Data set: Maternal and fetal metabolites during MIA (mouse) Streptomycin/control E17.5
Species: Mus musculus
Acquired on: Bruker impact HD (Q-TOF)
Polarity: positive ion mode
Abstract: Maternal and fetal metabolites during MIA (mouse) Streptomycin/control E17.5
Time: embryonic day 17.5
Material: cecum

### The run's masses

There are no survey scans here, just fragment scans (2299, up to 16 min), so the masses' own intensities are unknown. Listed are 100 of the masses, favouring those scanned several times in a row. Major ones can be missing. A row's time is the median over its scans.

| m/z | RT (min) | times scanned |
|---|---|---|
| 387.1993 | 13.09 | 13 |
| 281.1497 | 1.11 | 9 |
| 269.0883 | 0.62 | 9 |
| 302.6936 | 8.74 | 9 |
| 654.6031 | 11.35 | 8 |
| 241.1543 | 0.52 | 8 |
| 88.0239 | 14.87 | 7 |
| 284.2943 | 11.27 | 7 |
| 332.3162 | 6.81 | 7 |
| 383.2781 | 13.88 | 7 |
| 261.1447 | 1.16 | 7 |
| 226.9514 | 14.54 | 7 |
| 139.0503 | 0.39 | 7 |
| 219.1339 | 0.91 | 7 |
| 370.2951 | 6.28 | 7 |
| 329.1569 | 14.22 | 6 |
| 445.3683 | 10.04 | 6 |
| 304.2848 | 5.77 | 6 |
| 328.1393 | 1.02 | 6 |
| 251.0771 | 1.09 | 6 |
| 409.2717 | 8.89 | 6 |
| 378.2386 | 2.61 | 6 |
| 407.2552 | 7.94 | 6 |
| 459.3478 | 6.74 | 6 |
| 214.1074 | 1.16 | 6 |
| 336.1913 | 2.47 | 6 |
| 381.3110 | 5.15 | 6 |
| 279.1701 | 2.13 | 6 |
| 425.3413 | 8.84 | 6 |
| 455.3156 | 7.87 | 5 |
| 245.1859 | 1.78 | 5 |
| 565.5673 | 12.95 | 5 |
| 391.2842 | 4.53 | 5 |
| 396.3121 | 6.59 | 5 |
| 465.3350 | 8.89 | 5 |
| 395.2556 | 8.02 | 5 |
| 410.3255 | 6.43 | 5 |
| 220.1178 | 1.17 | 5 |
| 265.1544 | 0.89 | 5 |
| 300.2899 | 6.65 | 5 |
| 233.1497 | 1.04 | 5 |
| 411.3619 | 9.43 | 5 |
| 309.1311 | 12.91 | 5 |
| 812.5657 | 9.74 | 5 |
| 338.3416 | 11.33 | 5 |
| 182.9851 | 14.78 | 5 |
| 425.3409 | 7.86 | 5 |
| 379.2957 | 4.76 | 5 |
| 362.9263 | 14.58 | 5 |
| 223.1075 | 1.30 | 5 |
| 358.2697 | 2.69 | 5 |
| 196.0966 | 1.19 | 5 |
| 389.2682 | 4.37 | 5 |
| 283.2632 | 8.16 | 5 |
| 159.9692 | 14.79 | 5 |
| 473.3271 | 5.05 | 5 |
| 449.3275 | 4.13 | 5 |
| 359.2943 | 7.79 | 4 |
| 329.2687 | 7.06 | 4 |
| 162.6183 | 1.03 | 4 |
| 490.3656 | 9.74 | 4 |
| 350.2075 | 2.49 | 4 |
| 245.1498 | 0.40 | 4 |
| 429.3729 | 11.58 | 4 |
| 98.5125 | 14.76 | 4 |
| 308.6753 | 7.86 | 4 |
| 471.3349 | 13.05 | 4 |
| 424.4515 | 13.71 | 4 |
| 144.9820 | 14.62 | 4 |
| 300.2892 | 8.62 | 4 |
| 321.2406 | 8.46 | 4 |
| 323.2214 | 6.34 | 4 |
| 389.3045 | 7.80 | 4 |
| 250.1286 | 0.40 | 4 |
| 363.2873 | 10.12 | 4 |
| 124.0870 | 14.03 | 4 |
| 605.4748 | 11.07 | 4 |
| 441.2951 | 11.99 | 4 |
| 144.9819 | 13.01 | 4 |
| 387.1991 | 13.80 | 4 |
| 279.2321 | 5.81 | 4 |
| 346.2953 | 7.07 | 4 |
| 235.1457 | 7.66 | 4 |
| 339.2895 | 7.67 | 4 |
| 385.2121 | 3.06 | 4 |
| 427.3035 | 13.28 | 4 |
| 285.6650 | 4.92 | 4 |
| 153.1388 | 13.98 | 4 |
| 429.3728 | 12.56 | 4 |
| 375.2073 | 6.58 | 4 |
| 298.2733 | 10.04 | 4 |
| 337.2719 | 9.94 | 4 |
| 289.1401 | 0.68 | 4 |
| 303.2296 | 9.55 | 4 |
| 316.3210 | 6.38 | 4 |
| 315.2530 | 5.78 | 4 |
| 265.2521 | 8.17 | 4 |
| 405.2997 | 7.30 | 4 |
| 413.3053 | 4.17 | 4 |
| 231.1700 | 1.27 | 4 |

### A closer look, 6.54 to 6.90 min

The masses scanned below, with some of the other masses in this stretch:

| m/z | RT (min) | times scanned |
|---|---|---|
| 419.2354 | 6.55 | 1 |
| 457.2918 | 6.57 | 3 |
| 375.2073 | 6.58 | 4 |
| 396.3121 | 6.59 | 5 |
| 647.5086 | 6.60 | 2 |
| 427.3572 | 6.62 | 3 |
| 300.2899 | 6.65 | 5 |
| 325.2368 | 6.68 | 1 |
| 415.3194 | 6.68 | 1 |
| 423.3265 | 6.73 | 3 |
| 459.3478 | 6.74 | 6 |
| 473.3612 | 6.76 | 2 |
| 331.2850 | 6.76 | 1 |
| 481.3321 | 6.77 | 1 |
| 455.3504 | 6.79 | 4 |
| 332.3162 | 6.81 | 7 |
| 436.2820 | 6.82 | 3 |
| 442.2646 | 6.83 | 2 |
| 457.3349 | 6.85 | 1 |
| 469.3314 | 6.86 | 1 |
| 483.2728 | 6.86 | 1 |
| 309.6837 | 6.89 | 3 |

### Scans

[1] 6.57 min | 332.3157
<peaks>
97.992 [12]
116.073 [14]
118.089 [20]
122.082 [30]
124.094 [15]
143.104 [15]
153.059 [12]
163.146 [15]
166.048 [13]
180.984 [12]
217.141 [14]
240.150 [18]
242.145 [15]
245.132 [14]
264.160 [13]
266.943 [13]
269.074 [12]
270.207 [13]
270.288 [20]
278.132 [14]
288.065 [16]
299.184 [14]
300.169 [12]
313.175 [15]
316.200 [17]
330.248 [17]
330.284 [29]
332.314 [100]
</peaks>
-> Tentative composition C19H42NO3+. A better scan would help confirm this. Much of the strong signal is not assigned to this ion.

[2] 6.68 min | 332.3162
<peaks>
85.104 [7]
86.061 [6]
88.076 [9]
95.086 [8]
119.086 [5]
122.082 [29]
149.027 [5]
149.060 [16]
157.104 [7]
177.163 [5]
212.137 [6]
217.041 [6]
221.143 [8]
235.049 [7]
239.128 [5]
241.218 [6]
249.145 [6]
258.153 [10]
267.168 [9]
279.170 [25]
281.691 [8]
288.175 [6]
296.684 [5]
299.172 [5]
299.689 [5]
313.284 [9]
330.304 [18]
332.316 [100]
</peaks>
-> Tentative composition C19H42NO3+. A better scan would help confirm this.

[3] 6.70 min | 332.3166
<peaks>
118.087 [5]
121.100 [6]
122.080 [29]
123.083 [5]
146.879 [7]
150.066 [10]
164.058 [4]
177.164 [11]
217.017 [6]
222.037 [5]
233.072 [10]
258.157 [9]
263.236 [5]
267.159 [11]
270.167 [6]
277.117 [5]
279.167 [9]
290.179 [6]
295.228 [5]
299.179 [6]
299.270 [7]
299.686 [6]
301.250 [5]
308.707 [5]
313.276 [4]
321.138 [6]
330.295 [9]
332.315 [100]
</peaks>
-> Tentative composition C19H42NO3+. A better scan would help confirm this.

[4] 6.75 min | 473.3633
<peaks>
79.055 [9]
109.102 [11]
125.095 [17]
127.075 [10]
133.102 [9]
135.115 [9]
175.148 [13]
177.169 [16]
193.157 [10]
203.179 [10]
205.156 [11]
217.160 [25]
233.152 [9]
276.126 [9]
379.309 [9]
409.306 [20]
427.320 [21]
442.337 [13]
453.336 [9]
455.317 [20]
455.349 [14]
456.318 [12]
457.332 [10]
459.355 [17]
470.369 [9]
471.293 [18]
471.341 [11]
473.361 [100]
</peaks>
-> Ion formula C30H49O4+; adduct and structure open.

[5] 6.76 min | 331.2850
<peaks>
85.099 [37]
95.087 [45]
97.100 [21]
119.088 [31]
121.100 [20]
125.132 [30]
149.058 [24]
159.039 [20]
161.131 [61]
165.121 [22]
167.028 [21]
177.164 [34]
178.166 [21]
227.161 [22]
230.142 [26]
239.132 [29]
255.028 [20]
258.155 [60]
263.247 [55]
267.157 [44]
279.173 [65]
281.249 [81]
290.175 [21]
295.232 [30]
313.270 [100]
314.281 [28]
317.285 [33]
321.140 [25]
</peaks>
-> Tentative composition C19H39O4+. Much of the strong signal is not assigned to this ion.

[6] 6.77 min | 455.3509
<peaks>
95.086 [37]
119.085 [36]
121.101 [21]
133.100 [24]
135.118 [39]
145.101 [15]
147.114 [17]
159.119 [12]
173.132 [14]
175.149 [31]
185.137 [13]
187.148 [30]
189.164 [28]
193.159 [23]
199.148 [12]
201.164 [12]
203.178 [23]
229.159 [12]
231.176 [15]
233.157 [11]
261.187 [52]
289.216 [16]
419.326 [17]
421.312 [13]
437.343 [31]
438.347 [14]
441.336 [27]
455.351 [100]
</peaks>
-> Ion formula C30H47O3+; adduct and structure open. Estimated probability 0.97.
Annotated peaks:
- 95.086 C7H11+
- 119.085 C9H11+
- 121.101 C9H13+
- 133.100 C10H13+
- 135.118 C10H15+
- 145.101 C11H13+
- 173.132 C13H17+
- 175.149 C13H19+
- 187.148 C14H19+
- 189.164 C14H21+
- 193.159 C13H21O+
- 199.148 C15H19+
- 201.164 C15H21+
- 203.178 C15H23+
- 229.159 C16H21O+
- 231.176 C16H23O+
- 261.187 C17H25O2+
- 289.216 C19H29O2+
- 421.312 C29H41O2+
- 437.343 C30H45O2+ loss of H2O
- 441.336 C29H45O3+ loss of CH2
- 455.351 C30H47O3+ precursor

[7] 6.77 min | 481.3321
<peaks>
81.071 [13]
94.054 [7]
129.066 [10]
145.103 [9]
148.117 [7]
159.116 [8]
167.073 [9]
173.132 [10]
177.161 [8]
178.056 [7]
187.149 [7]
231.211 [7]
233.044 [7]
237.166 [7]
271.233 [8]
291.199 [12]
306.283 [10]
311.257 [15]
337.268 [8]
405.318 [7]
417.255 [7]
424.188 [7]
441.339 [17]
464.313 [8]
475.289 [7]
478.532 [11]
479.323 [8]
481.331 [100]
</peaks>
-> Ion formula C29H46NaO4+; adduct and structure open. Another ion of the same compound would help confirm this.

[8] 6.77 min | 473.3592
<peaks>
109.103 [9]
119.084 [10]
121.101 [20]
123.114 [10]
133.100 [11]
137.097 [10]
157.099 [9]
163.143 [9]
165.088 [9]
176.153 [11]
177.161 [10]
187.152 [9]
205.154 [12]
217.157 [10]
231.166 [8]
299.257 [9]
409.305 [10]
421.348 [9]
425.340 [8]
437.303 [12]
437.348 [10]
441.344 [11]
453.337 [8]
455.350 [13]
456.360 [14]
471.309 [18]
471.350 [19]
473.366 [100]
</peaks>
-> Ion formula C30H49O4+; adduct and structure open. A better scan would help confirm this.

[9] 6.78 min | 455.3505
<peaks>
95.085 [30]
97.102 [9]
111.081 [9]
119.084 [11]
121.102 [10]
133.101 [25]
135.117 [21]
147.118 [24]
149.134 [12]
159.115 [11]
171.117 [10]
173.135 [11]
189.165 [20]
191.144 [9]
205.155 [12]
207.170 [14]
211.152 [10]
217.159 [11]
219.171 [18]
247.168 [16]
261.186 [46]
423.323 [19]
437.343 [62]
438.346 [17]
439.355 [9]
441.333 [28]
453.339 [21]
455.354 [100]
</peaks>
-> Tentative composition C30H47O3+. Estimated probability 0.89.
Annotated peaks:
- 95.085 C7H11+
- 97.102 C7H13+
- 111.081 C7H11O+
- 121.102 C9H13+
- 133.101 C10H13+
- 135.117 C10H15+
- 171.117 C13H15+
- 189.165 C14H21+
- 191.144 C13H19O+
- 217.159 C15H21O+
- 247.168 C16H23O2+
- 261.186 C17H25O2+
- 423.323 C29H43O2+ loss of CH4O
- 437.343 C30H45O2+ loss of H2O
- 455.354 C30H47O3+ precursor

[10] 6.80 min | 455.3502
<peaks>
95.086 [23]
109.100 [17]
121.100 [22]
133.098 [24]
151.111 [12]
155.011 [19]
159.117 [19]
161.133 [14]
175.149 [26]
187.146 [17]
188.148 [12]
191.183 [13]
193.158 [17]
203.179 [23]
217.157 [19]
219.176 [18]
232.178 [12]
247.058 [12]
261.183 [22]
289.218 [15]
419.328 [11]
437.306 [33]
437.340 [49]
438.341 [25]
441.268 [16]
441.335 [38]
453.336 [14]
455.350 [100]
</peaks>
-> Tentative composition C30H47O3+. Estimated probability 0.84.
Annotated peaks:
- 95.086 C7H11+
- 121.100 C9H13+
- 151.111 C10H15O+
- 159.117 C12H15+
- 161.133 C12H17+
- 175.149 C13H19+
- 193.158 C13H21O+
- 203.179 C15H23+
- 219.176 C15H23O+
- 261.183 C17H25O2+
- 289.218 C19H29O2+
- 419.328 C30H43O+ loss of 2 H2O
- 437.340 C30H45O2+ loss of H2O
- 441.335 C29H45O3+ loss of CH2
- 455.350 C30H47O3+ precursor

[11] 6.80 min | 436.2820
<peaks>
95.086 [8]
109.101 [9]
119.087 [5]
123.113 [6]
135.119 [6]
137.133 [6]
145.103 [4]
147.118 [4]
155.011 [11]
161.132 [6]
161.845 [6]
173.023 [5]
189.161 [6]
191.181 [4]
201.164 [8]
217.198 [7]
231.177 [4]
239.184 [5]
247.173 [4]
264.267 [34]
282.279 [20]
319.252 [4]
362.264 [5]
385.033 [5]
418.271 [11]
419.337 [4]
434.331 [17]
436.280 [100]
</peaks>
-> A weak lead: LPE O-16:2, C21H42NO6P, [M+H]+. A better scan would help confirm this. Estimated probability 0.54.
Annotated peaks:
- 95.086 C7H11+
- 109.101 C8H13+
- 137.133 C10H17+
- 147.118 C11H15+
- 155.011 C3H8O5P+
- 161.132 C12H17+
- 191.181 C14H23+
- 201.164 C15H21+
- 264.267 C18H34N+
- 282.279 C18H36NO+
- 418.271 C21H41NO5P+ loss of H2O
- 436.280 C21H43NO6P+ precursor

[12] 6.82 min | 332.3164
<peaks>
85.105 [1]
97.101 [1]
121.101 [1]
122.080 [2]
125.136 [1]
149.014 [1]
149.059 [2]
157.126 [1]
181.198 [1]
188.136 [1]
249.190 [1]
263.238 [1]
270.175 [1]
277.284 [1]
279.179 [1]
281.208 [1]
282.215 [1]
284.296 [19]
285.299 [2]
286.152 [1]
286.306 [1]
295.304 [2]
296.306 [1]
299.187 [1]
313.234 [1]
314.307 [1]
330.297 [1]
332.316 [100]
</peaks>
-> Tentative composition C19H42NO3+. Estimated probability 0.90.
Annotated peaks:
- 97.101 C7H13+
- 121.101 C9H13+
- 122.080 C4H12NO3+
- 284.296 C18H38NO+ loss of CH4O2
- 314.307 C19H40NO2+ loss of H2O
- 332.316 C19H42NO3+ precursor

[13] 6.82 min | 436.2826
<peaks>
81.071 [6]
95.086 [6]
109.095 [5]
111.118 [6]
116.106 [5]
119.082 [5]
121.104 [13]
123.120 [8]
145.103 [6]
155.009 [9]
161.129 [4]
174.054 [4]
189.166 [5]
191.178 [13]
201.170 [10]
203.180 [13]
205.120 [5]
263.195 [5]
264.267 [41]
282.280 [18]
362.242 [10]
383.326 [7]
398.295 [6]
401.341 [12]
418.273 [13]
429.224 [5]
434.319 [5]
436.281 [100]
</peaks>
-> A weak lead: LPE O-16:2, C21H42NO6P, [M+H]+.

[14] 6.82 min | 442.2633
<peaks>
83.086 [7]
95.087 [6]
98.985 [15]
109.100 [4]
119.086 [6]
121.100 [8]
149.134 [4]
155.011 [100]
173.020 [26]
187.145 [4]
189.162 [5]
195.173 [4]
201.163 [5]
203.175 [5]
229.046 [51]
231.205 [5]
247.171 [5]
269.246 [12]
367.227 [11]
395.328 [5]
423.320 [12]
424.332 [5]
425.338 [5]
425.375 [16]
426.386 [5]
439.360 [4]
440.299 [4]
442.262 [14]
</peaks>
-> Fragments with one fitting formula: 119.086 C9H11+, 95.087 C7H11+, 83.086 C6H11+. No formula scored well. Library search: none.

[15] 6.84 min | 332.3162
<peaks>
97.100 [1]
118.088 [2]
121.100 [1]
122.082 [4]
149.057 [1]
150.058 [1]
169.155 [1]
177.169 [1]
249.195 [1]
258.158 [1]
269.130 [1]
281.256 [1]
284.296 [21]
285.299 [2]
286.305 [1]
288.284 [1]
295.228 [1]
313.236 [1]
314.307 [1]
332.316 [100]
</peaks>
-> Tentative composition C19H42NO3+. A better scan would help confirm this. Estimated probability 0.70.
Annotated peaks:
- 122.082 C4H12NO3+
- 284.296 C18H38NO+ loss of CH4O2
- 314.307 C19H40NO2+ loss of H2O
- 332.316 C19H42NO3+ precursor

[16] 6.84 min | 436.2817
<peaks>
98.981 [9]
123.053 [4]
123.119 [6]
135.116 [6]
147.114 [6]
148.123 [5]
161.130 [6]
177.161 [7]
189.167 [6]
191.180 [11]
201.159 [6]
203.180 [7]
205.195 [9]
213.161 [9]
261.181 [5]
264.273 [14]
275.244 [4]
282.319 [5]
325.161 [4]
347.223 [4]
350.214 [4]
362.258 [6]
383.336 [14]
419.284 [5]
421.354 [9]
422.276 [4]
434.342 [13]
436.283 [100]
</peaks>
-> Tentative composition C21H43NO6P+. A better scan would help confirm this.

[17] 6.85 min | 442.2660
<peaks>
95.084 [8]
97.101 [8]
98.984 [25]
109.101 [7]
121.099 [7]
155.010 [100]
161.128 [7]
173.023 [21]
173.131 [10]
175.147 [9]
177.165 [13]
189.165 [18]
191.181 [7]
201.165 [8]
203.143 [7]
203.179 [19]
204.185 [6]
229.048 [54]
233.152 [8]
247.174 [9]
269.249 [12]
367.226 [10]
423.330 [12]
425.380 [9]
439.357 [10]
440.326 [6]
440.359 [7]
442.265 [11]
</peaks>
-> Fragments with one fitting formula: 97.101 C7H13+. No formula scored well. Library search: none.

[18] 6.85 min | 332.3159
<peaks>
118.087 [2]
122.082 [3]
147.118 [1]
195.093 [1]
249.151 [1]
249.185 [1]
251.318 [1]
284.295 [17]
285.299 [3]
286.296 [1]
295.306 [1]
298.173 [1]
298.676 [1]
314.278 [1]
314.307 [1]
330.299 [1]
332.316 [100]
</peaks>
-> C19H42NO3+; most likely C19H41NO3 as [M+H]+. No structure assigned. Estimated probability 0.77.
Possible structures for C19H41NO3 [M+H]+ (probability):
- CCCCCCCCCCCCCCC[N+]([O-])(CCO)CCO (in silico), p=0.20
- not listed, p=0.80
Annotated peaks:
- 118.087 C5H12NO2+
- 122.082 C4H12NO3+
- 284.295 C18H38NO+ loss of CH4O2
- 314.307 C19H40NO2+ loss of H2O
- 332.316 C19H42NO3+ precursor

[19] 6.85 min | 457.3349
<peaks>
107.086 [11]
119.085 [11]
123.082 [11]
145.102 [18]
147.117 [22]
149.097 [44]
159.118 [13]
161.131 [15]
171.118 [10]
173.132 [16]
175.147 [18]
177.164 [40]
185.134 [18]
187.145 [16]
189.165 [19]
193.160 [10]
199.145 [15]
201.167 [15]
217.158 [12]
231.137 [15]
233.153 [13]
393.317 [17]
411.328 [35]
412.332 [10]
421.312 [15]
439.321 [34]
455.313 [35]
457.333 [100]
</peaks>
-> C29H45O4+; most likely C29H44O4 as [M+H]+. No structure assigned. Estimated probability 0.83.
Possible structures for C29H44O4 [M+H]+ (probability):
- 30-Norhederagenin, C=C1CCC2(C(=O)O)CCC3(C)C(=CCC4C5(C)CCC(O)C(C)(CO)C5CCC43C)C2C1, p=0.11
- CC(C)=CCCC1=C2C(CC3(C)C2CC(O)C2C4(C)CCC(O)C(C)C4CCC23C)OC1=O, p=0.04
- not listed, p=0.85
Annotated peaks:
- 107.086 C8H11+
- 119.085 C9H11+
- 145.102 C11H13+
- 147.117 C11H15+
- 149.097 C10H13O+
- 161.131 C12H17+
- 171.118 C13H15+
- 173.132 C13H17+
- 175.147 C13H19+
- 177.164 C13H21+
- 185.134 C14H17+
- 189.165 C14H21+
- 193.160 C13H21O+
- 217.158 C15H21O+
- 231.137 C15H19O2+
- 233.153 C15H21O2+
- 393.317 C28H41O+ loss of CH2O2 + H2O
- 411.328 C28H43O2+ loss of CH2O2
- 421.312 C29H41O2+ loss of 2 H2O
- 439.321 C29H43O3+ loss of H2O
- 457.333 C29H45O4+ precursor

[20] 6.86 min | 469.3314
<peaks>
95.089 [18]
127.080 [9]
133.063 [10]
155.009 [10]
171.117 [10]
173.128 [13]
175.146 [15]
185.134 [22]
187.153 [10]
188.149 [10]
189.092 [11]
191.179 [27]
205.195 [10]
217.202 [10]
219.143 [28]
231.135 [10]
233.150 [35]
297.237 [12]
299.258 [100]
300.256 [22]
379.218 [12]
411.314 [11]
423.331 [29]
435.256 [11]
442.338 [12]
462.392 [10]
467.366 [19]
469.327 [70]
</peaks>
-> Tentative composition C30H45O4+.

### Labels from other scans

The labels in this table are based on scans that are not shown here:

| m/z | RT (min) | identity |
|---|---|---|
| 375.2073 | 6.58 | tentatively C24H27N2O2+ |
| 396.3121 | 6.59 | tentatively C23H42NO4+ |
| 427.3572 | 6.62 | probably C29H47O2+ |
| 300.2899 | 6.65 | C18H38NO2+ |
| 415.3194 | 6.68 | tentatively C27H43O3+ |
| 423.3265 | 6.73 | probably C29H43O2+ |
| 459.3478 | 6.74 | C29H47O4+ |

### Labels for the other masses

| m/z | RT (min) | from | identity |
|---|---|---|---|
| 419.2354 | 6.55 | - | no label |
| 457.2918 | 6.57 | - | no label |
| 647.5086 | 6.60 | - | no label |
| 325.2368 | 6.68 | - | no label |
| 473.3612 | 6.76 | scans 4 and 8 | probably C30H49O4+ |
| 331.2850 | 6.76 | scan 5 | tentatively C19H39O4+ (the spectrum may be mixed) |
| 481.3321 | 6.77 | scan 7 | probably C29H46NaO4+ |
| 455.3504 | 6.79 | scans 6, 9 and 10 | C30H47O3+ |
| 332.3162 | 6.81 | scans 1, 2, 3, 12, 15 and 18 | probably C19H41NO3 [M+H]+ |
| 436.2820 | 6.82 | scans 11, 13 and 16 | tentatively LPE O-16:2, C21H42NO6P [M+H]+ |
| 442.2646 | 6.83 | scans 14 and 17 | no label |
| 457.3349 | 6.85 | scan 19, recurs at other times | probably C29H44O4 [M+H]+ (perhaps background, or a peak's tail) |
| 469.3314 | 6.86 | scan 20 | tentatively C30H45O4+ |
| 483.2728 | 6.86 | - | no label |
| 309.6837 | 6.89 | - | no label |